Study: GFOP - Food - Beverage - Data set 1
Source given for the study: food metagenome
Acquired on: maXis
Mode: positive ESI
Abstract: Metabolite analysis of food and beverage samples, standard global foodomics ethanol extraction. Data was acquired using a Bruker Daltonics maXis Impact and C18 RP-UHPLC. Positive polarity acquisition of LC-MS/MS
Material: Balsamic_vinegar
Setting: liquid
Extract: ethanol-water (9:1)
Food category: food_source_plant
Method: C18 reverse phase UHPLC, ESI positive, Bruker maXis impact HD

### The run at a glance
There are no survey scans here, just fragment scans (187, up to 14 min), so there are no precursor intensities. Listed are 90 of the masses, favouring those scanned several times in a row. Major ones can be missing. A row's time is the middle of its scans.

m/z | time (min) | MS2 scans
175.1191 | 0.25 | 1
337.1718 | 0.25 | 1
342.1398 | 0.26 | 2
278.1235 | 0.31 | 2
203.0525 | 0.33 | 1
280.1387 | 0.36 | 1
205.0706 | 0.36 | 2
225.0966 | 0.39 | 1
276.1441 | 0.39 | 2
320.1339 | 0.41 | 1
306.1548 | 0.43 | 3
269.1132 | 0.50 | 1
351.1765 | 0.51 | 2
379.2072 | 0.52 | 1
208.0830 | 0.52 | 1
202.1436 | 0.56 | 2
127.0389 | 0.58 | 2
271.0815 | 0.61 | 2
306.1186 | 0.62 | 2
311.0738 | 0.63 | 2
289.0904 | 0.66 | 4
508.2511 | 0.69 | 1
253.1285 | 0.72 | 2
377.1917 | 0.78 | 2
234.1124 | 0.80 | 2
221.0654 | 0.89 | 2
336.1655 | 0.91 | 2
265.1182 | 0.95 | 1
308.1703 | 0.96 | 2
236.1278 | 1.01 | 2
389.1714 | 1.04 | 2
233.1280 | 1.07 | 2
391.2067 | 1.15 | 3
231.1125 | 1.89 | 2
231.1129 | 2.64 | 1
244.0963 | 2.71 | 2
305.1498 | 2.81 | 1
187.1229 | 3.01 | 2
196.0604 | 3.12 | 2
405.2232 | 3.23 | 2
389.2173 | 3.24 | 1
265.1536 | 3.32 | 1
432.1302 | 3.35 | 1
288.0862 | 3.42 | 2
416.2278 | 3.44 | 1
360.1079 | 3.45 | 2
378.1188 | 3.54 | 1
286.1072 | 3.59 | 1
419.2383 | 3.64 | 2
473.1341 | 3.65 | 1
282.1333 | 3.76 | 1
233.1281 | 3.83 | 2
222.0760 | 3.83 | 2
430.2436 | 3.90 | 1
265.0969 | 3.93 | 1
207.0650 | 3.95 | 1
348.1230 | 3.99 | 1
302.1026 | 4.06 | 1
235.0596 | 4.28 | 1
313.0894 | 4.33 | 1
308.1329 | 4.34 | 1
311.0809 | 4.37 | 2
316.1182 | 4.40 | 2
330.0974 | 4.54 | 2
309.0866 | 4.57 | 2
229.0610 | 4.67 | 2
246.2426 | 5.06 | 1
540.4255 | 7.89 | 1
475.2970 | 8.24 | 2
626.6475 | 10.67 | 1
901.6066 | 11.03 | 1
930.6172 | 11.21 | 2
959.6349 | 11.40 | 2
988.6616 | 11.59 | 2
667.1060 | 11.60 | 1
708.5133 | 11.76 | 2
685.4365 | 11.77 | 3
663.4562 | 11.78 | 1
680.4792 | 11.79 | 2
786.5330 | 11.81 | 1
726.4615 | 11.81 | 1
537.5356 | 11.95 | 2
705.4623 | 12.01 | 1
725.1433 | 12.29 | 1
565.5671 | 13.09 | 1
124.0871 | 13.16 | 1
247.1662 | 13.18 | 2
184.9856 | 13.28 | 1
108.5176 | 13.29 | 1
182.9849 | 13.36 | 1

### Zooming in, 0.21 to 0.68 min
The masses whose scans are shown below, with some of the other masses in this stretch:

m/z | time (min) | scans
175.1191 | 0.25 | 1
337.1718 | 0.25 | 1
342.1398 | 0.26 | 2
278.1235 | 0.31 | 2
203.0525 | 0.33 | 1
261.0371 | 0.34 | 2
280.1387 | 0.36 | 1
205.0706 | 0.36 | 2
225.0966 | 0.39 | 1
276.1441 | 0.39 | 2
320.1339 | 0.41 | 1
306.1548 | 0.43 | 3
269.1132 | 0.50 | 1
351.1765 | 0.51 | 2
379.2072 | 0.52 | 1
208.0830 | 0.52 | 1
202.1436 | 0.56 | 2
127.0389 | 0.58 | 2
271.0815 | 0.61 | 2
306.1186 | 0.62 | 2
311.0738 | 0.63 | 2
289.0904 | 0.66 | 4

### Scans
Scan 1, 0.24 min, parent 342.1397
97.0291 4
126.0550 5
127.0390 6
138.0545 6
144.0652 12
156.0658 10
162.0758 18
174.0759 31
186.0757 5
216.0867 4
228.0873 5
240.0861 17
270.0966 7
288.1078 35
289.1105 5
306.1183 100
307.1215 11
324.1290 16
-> Likely formula C12H23NO10 ([M+H]+, ion C12H24NO10+). Confidence 0.96.
Peaks: 97.0291 C5H5O2+ | 126.0550 C6H8NO2+ | 127.0390 C6H7O3+ | 138.0545 C7H8NO2+ | 144.0652 C6H10NO3+ | 156.0658 C7H10NO3+ | 162.0758 C6H12NO4+ | 174.0759 C7H12NO4+ | 186.0757 C8H12NO4+ | 216.0867 C9H14NO5+ | 228.0873 C10H14NO5+ | 240.0861 C11H14NO5+ | 270.0966 C12H16NO6+ | 288.1078 C12H18NO7+ (loss of 3 H2O) | 306.1183 C12H20NO8+ (loss of 2 H2O) | 324.1290 C12H22NO9+ (loss of H2O)

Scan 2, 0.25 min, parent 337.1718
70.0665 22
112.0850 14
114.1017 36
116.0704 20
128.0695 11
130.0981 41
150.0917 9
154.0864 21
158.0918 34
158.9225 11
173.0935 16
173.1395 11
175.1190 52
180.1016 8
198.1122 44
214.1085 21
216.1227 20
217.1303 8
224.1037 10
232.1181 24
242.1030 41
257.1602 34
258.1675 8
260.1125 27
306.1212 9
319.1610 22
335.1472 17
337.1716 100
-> Likely formula C12H24N4O7 ([M+H]+, ion C12H25N4O7+). Confidence 0.93.
Structure candidates for C12H24N4O7 [M+H]+, most likely first: N2-Fructopyranosylarginine, N=C(N)NCCCC(NCC1(O)OCC(O)C(O)C1O)C(=O)O (0.17) | NC(N)=NCCCC(NC(C=O)C(O)C(O)C(O)CO)C(=O)O (in silico) (0.08) | NC(N)=NCCCC(NC1C(O)OC(CO)C(O)C1O)C(=O)O (0.07) | NC(N)=NCCCC(NCC(=O)C(O)C(O)C(O)CO)C(=O)O (0.06) | none of these (0.62)
Peaks: 114.1017 C5H12N3+ | 116.0704 C5H10NO2+ | 130.0981 C5H12N3O+ | 150.0917 C9H12NO+ | 154.0864 C8H12NO2+ | 158.0918 C6H12N3O2+ | 173.1395 C7H17N4O+ | 175.1190 C6H15N4O2+ | 180.1016 C10H14NO2+ | 198.1122 C10H16NO3+ | 214.1085 C10H16NO4+ | 216.1227 C10H18NO4+ | 217.1303 C8H17N4O3+ | 224.1037 C10H14N3O3+ | 232.1181 C10H18NO5+ | 242.1030 C11H16NO5+ | 257.1602 C11H21N4O3+ (loss of CH4O4) | 260.1125 C11H18NO6+ (loss of CH7N3O) | 319.1610 C12H23N4O6+ (loss of H2O) | 337.1716 C12H25N4O7+ precursor

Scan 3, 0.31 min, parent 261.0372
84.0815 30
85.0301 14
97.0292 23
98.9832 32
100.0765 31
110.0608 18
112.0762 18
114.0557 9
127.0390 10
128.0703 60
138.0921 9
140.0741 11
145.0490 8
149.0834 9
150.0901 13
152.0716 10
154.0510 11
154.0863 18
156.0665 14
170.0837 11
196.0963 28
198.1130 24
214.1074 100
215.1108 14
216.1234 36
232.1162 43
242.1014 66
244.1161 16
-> Mass differences fit C6H10O5 to 98.9832. Low-mass fragments fit 114.0557 C5H8NO2+, 112.0762 C6H10NO+, 110.0608 C6H8NO+, 100.0765 C5H10NO+, 97.0292 C5H5O2+, 84.0815 C5H10N+.

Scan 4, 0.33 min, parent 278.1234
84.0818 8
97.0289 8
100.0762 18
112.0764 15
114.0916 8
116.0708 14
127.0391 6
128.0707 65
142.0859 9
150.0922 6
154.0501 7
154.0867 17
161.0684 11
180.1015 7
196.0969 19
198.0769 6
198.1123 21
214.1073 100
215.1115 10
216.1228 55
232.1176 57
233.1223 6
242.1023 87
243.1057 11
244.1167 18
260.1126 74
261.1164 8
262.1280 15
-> Likely formula C11H19NO7 ([M+H]+, ion C11H20NO7+). Confidence 0.98. Likely class: Carboxylic acids and derivatives.
Structure candidates for C11H19NO7 [M+H]+, most likely first: O=C(CN1CCCC1C(=O)O)C(O)C(O)C(O)CO (0.25) | O=C(O)C1CCCN1CC1(O)OCC(O)C(O)C1O (0.12) | N-(1-Deoxy-1-fructosyl)proline, O=C(O)C1CCCN1CC1(O)OC(CO)C(O)C1O (0.07) | O=C(O)C1CCCN1C1C(O)OC(CO)C(O)C1O (0.05) | none of these (0.51)
Peaks: 84.0818 C5H10N+ | 97.0289 C5H5O2+ | 100.0762 C5H10NO+ | 112.0764 C6H10NO+ | 114.0916 C6H12NO+ | 116.0708 C5H10NO2+ | 127.0391 C6H7O3+ | 128.0707 C6H10NO2+ | 142.0859 C7H12NO2+ | 150.0922 C9H12NO+ | 154.0867 C8H12NO2+ | 180.1015 C10H14NO2+ | 196.0969 C10H14NO3+ | 198.0769 C9H12NO4+ | 198.1123 C10H16NO3+ (loss of CH4O4) | 214.1073 C10H16NO4+ (loss of CH2O2 + H2O) | 216.1228 C10H18NO4+ (loss of CH2O3) | 232.1176 C10H18NO5+ (loss of CH2O2) | 242.1023 C11H16NO5+ (loss of 2 H2O) | 260.1126 C11H18NO6+ (loss of H2O)

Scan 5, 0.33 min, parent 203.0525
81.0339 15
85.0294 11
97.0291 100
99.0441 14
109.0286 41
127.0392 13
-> Likely formula C6H12O6 ([M+Na]+, ion C6H12NaO6+). Confidence 0.92.
Structure candidates for C6H12O6 [M+Na]+, most likely first: myo-Inositol, OC1C(O)C(O)C(O)C(O)C1O (0.23) | 4-(hydroxymethyl)oxane-2,3,4,5-tetrol, OCC1(O)C(O)COC(O)C1O (0.03) | none of these (0.74)
Peaks: 81.0339 C5H5O+ | 85.0294 C4H5O2+ | 97.0291 C5H5O2+ | 99.0441 C5H7O2+ | 109.0286 C6H5O2+ | 127.0392 C6H7O3+

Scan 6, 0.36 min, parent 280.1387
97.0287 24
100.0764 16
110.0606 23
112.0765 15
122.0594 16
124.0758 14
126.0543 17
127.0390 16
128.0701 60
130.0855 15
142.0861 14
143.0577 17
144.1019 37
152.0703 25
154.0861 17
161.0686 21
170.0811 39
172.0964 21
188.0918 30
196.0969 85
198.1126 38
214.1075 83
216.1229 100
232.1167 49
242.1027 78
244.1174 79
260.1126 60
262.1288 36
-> Likely formula C11H21NO7 ([M+H]+, ion C11H22NO7+). Confidence 0.96.
Structure candidates for C11H21NO7 [M+H]+, most likely first: N-(1-Deoxy-1-fructosyl)valine, CC(C)C(NCC1(O)OC(CO)C(O)C1O)C(=O)O (0.08) | CC(C)C(NCC(=O)C(O)C(O)C(O)CO)C(=O)O (0.06) | N-(1-deoxy-fructopyranos-1-yl)-valine betaine, CC(C)C(NCC1(O)OCC(O)C(O)C1O)C(=O)O (0.06) | none of these (0.80)
Peaks: 97.0287 C5H5O2+ | 100.0764 C5H10NO+ | 110.0606 C6H8NO+ | 112.0765 C6H10NO+ | 122.0594 C7H8NO+ | 124.0758 C7H10NO+ | 126.0543 C6H8NO2+ | 127.0390 C6H7O3+ | 128.0701 C6H10NO2+ | 130.0855 C6H12NO2+ | 142.0861 C7H12NO2+ | 144.1019 C7H14NO2+ | 152.0703 C8H10NO2+ | 154.0861 C8H12NO2+ | 170.0811 C8H12NO3+ | 172.0964 C8H14NO3+ | 188.0918 C8H14NO4+ (loss of C3H8O3) | 196.0969 C10H14NO3+ | 198.1126 C10H16NO3+ | 214.1075 C10H16NO4+ | 216.1229 C10H18NO4+ (loss of CH2O2 + H2O) | 232.1167 C10H18NO5+ (loss of CH4O2) | 244.1174 C11H18NO5+ (loss of 2 H2O) | 262.1288 C11H20NO6+ (loss of H2O)

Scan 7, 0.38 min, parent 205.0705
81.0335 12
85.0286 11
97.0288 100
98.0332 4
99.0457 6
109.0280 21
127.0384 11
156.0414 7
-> The ion is C8H13O6+. Confidence 1.00.
Structure candidates, most likely first: CC(=O)OC(CO)C(O)C(O)C(O)C=O as [M+H-H2O]+ (0.15) | CC(=O)OC1C(O)C2COC(O2)C1O as [M+H]+ (0.10) | CC(=O)OC1C2OCC(O2)C(O)C1O as [M+H]+ (0.08) | (2,4,5,6-tetrahydroxy-1-oxohexan-3-yl) acetate, CC(=O)OC(C(O)C=O)C(O)C(O)CO as [M+H-H2O]+ (0.07) | CC(=O)OCC1OC(O)(CO)C(O)C1O as [M+H-H2O]+ (0.06) | none of these (0.54)
Peaks: 81.0335 C5H5O+ | 85.0286 C4H5O2+ | 97.0288 C5H5O2+ | 109.0280 C6H5O2+ | 127.0384 C6H7O3+ (loss of C2H6O3)

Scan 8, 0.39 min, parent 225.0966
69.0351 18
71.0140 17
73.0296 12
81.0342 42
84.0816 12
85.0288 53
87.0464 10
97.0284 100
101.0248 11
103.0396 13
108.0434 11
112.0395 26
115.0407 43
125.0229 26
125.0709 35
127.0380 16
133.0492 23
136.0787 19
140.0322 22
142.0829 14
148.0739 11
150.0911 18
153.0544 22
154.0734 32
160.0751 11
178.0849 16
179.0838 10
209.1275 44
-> Low-mass fragments fit 112.0395 C5H6NO2+, 103.0396 C4H7O3+, 85.0288 C4H5O2+, 81.0342 C5H5O+.

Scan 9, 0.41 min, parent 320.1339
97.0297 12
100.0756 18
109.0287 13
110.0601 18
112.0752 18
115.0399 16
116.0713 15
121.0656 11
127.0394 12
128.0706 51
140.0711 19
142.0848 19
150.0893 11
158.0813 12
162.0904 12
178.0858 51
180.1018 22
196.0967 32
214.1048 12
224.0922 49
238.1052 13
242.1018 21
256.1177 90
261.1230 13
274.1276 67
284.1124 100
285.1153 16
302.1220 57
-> The ion is C13H22NO8+. Confidence 1.00. Likely class: Carboxylic acids and derivatives.
Peaks: 100.0756 C5H10NO+ | 109.0287 C6H5O2+ | 110.0601 C6H8NO+ | 112.0752 C6H10NO+ | 115.0399 C5H7O3+ | 116.0713 C5H10NO2+ | 121.0656 C8H9O+ | 127.0394 C6H7O3+ | 128.0706 C6H10NO2+ | 140.0711 C7H10NO2+ | 158.0813 C7H12NO3+ | 162.0904 C10H12NO+ | 178.0858 C10H12NO2+ | 180.1018 C10H14NO2+ | 196.0967 C10H14NO3+ | 224.0922 C11H14NO4+ | 242.1018 C11H16NO5+ (loss of C2H6O3) | 256.1177 C12H18NO5+ (loss of CH2O2 + H2O) | 274.1276 C12H20NO6+ (loss of CH2O2) | 284.1124 C13H18NO6+ (loss of 2 H2O) | 302.1220 C13H20NO7+ (loss of H2O)

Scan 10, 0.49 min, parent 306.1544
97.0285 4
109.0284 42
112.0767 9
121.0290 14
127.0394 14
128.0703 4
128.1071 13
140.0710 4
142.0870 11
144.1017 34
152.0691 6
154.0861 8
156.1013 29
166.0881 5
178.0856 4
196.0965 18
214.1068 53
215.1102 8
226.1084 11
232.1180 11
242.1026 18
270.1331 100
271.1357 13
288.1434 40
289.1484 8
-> Likely formula C13H23NO7 ([M+H]+, ion C13H24NO7+). Confidence 0.96. Likely class: Carboxylic acids and derivatives.
Structure candidates for C13H23NO7 [M+H]+, most likely first: CCOC(=O)C1CCCN1CC(=O)C(O)C(O)C(O)CO (in silico) (0.15) | CCOC(=O)C1CCCN1CC1(O)OC(CO)C(O)C1O (in silico) (0.03) | CCOC(=O)C1CCCN1CC1(O)OCC(O)C(O)C1O (in silico) (0.03) | none of these (0.79)
Peaks: 97.0285 C5H5O2+ | 109.0284 C6H5O2+ | 112.0767 C6H10NO+ | 121.0290 C7H5O2+ | 127.0394 C6H7O3+ | 128.0703 C6H10NO2+ | 128.1071 C7H14NO+ | 140.0710 C7H10NO2+ | 142.0870 C7H12NO2+ | 144.1017 C7H14NO2+ | 154.0861 C8H12NO2+ | 156.1013 C8H14NO2+ | 178.0856 C10H12NO2+ | 196.0965 C10H14NO3+ | 214.1068 C10H16NO4+ (loss of C3H8O3) | 226.1084 C11H16NO4+ | 232.1180 C10H18NO5+ (loss of C3H6O2) | 242.1026 C11H16NO5+ | 270.1331 C13H20NO5+ (loss of 2 H2O) | 288.1434 C13H22NO6+ (loss of H2O)

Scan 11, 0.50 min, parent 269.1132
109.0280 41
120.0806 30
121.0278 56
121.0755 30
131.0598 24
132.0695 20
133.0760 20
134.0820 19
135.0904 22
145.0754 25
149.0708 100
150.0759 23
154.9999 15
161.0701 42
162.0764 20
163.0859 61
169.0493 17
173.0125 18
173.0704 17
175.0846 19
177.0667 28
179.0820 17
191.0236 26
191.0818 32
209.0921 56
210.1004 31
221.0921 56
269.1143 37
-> Likely formula C12H16N2O5 ([M+H]+, ion C12H17N2O5+). Confidence 0.74.
Structure candidates for C12H16N2O5 [M+H]+, most likely first: OCC1Cc2nc3c(nc2CO1)COC(CO)C3O (in silico) (0.06) | OCC1Cc2nc3c(nc2CO1)C(O)C(CO)OC3 (in silico) (0.04) | OCC1OCCc2nc3c(nc21)COC(CO)C3O (in silico) (0.03) | none of these (0.87)
Peaks: 109.0280 C6H5O2+ | 120.0806 C8H10N+ | 121.0278 C7H5O2+ | 121.0755 C7H9N2+ | 131.0598 C8H7N2+ | 133.0760 C8H9N2+ | 134.0820 C5H12NO3+ | 145.0754 C9H9N2+ | 149.0708 C8H9N2O+ | 161.0701 C9H9N2O+ | 163.0859 C9H11N2O+ | 169.0493 C8H9O4+ | 173.0704 C10H9N2O+ | 177.0667 C9H9N2O2+ (loss of C3H8O3) | 179.0820 C9H11N2O2+ (loss of C3H6O3) | 191.0818 C10H11N2O2+ (loss of C2H6O3) | 209.0921 C10H13N2O3+ (loss of C2H4O2) | 210.1004 C10H14N2O3+• | 221.0921 C11H13N2O3+ (loss of CH4O2) | 269.1143 C12H17N2O5+ precursor

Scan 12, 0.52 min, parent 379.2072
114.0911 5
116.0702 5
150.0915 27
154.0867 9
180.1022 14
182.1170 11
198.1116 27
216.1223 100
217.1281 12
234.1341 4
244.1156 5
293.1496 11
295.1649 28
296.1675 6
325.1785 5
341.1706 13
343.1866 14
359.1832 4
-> Likely formula C16H30N2O8 ([M+H]+, ion C16H31N2O8+). Confidence 0.97. Likely class: Carboxylic acids and derivatives.
Structure candidates for C16H30N2O8 [M+H]+, most likely first: CC(C)C(NC(=O)C(NCC(=O)C(O)C(O)C(O)CO)C(C)C)C(=O)O (in silico) (0.10) | CC(C)C(NC(=O)C(NCC1(O)OCC(O)C(O)C1O)C(C)C)C(=O)O (in silico) (0.04) | none of these (0.86)
Peaks: 114.0911 C6H12NO+ | 116.0702 C5H10NO2+ | 150.0915 C9H12NO+ | 154.0867 C8H12NO2+ | 180.1022 C10H14NO2+ | 182.1170 C10H16NO2+ | 198.1116 C10H16NO3+ | 216.1223 C10H18NO4+ | 234.1341 C10H20NO5+ | 293.1496 C15H21N2O4+ | 295.1649 C15H23N2O4+ | 343.1866 C16H27N2O6+ (loss of 2 H2O)

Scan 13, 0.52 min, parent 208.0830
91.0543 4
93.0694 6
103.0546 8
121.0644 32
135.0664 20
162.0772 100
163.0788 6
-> Likely formula C8H9N5O2 ([M+H]+, ion C8H10N5O2+). Confidence 0.98. Likely class: Carboxylic acids and derivatives.
Structure candidates for C8H9N5O2 [M+H]+, most likely first: 2-(9H-purin-6-ylamino)propanoic acid, CC(Nc1ncnc2[nH]cnc12)C(=O)O (0.11) | none of these (0.89)
Peaks: 121.0644 C6H7N3+• | 135.0664 C6H7N4+ (loss of C2H3NO2) | 162.0772 C7H8N5+ (loss of CH2O2)

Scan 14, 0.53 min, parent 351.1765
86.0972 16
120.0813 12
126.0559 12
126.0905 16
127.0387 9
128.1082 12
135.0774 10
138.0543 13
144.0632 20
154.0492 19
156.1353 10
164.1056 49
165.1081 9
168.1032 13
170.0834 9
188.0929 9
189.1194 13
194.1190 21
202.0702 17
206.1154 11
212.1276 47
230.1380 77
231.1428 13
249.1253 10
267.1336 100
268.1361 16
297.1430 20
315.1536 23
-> Likely formula C14H26N2O8 ([M+H]+, ion C14H27N2O8+). Confidence 0.95. Likely class: Carboxylic acids and derivatives.
Structure candidates for C14H26N2O8 [M+H]+, most likely first: CC(C)CC(NCC(=O)C(O)C(O)C(O)CO)C(=O)NCC(=O)O (in silico) (0.10) | CCC(C)C(NCC(=O)C(O)C(O)C(O)CO)C(=O)NCC(=O)O (in silico) (0.04) | none of these (0.86)
Peaks: 86.0972 C5H12N+ | 120.0813 C8H10N+ | 126.0559 C6H8NO2+ | 126.0905 C7H12NO+ | 127.0387 C6H7O3+ | 135.0774 C4H11N2O3+ | 138.0543 C7H8NO2+ | 154.0492 C7H8NO3+ | 188.0929 C8H14NO4+ | 202.0702 C8H12NO5+ | 212.1276 C11H18NO3+ | 230.1380 C11H20NO4+ | 267.1336 C13H19N2O4+ | 297.1430 C14H21N2O5+ (loss of 3 H2O) | 315.1536 C14H23N2O6+ (loss of 2 H2O)

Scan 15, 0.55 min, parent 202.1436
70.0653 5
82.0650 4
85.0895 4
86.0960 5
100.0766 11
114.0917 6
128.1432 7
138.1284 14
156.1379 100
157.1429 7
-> Likely formula C10H19NO3 ([M+H]+, ion C10H20NO3+). Confidence 0.97. Likely class: Carboxylic acids and derivatives.
Structure candidates for C10H19NO3 [M+H]+, most likely first: CC(=O)C(C)NC(CC(C)C)C(=O)O (in silico) (0.08) | CCC(C)C(NC(C)C(C)=O)C(=O)O (in silico) (0.07) | none of these (0.85)
Peaks: 70.0653 C4H8N+ | 82.0650 C5H8N+ | 86.0960 C5H12N+ | 100.0766 C5H10NO+ | 114.0917 C6H12NO+ (loss of C4H8O2) | 128.1432 C8H18N+ (loss of C2H2O3) | 138.1284 C9H16N+ (loss of CH2O2 + H2O) | 156.1379 C9H18NO+ (loss of CH2O2)

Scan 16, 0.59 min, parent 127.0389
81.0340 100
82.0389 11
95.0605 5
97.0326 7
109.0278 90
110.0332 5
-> The ion is C6H7O3+. Confidence 1.00.
Peaks: 81.0340 C5H5O+ (loss of CH2O2) | 109.0278 C6H5O2+ (loss of H2O)

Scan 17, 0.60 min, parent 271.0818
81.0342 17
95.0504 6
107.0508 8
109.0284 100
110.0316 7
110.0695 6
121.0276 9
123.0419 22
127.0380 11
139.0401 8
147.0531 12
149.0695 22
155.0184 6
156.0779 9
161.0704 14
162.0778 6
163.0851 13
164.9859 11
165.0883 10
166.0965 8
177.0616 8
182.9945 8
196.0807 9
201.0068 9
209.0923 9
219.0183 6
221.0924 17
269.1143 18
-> Ion formula probably C12H15O7+. This ion alone may not settle the call. Some main peaks are unassigned, so the spectrum may be mixed.

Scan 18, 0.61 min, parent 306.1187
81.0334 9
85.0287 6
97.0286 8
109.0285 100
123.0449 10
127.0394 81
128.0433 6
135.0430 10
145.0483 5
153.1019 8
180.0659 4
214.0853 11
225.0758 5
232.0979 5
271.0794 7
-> Likely formula C12H16O8 ([M+NH4]+, ion C12H20NO8+). Confidence 0.93.
Structure candidates for C12H16O8 [M+NH4]+, most likely first: O=Cc1ccc(COC2OC(CO)C(O)C(O)C2O)o1 (0.23) | OCc1ccc(C2OCC3OC(O)C(O)C(O)C3O2)o1 (in silico) (0.08) | none of these (0.69)
Peaks: 81.0334 C5H5O+ | 85.0287 C4H5O2+ | 97.0286 C5H5O2+ | 109.0285 C6H5O2+ | 123.0449 C7H7O2+ | 127.0394 C6H7O3+ | 180.0659 C9H10NO3+ | 225.0758 C11H13O5+ | 271.0794 C12H15O7+ (loss of H2O + NH3)

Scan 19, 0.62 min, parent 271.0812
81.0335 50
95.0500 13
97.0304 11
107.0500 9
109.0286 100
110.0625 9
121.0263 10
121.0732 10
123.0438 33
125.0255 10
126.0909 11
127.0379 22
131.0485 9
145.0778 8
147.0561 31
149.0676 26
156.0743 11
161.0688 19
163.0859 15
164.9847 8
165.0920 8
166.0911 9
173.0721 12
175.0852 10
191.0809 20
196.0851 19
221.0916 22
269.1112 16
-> Comes out with scan 18, and together they fit one molecule, C12H16O8, as [M+NH4]+ there and [M+H-H2O]+ here. That would make the ion C12H15O7+.

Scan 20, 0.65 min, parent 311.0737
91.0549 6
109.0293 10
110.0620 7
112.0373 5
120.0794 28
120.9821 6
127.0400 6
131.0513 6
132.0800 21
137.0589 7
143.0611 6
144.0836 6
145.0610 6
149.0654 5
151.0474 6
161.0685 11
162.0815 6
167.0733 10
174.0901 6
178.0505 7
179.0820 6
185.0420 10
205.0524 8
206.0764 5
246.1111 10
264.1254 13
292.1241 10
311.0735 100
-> Elutes with scan 18, and the two masses fit one molecule, C12H16O8, as [M+NH4]+ there and [M+Na]+ here. From this scan alone: Low-mass fragments fit 132.0800 C9H10N+, 127.0400 C6H7O3+, 109.0293 C6H5O2+, 91.0549 C7H7+.

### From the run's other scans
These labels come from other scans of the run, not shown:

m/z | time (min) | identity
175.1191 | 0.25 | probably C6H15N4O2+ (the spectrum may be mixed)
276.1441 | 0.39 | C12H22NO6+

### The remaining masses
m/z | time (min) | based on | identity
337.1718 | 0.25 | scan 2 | probably C12H24N4O7 [M+H]+
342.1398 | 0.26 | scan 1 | probably C12H23NO10 [M+H]+
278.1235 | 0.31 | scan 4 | probably C11H19NO7 [M+H]+
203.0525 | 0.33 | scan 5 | probably C6H12O6 [M+Na]+
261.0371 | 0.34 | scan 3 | no label
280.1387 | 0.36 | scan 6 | probably C11H21NO7 [M+H]+
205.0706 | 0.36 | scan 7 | C8H13O6+
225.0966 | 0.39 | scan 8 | no label
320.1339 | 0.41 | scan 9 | C13H22NO8+
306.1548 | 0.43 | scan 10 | probably C13H23NO7 [M+H]+
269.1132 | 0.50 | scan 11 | probably C12H16N2O5 [M+H]+
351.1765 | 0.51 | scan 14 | probably C14H26N2O8 [M+H]+
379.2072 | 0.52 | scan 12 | probably C16H30N2O8 [M+H]+
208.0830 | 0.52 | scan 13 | probably C8H9N5O2 [M+H]+
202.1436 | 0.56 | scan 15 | probably C10H19NO3 [M+H]+
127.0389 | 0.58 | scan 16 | C6H7O3+
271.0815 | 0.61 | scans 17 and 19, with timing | probably [M+H-H2O]+ of the molecule that gives 306.1186 (C12H16O8)
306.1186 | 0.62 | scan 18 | probably C12H16O8 [M+NH4]+
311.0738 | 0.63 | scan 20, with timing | probably [M+Na]+ of the molecule that gives 306.1186 (C12H16O8)
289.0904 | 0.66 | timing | probably [M+H]+ of the molecule that gives 306.1186 (C12H16O8)

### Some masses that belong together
- At 0.62 min, 4 masses probably come from one molecule, C12H16O8: 306.1186 [M+NH4]+, 289.0904 [M+H]+, 311.0738 [M+Na]+ and 271.0815 [M+H-H2O]+.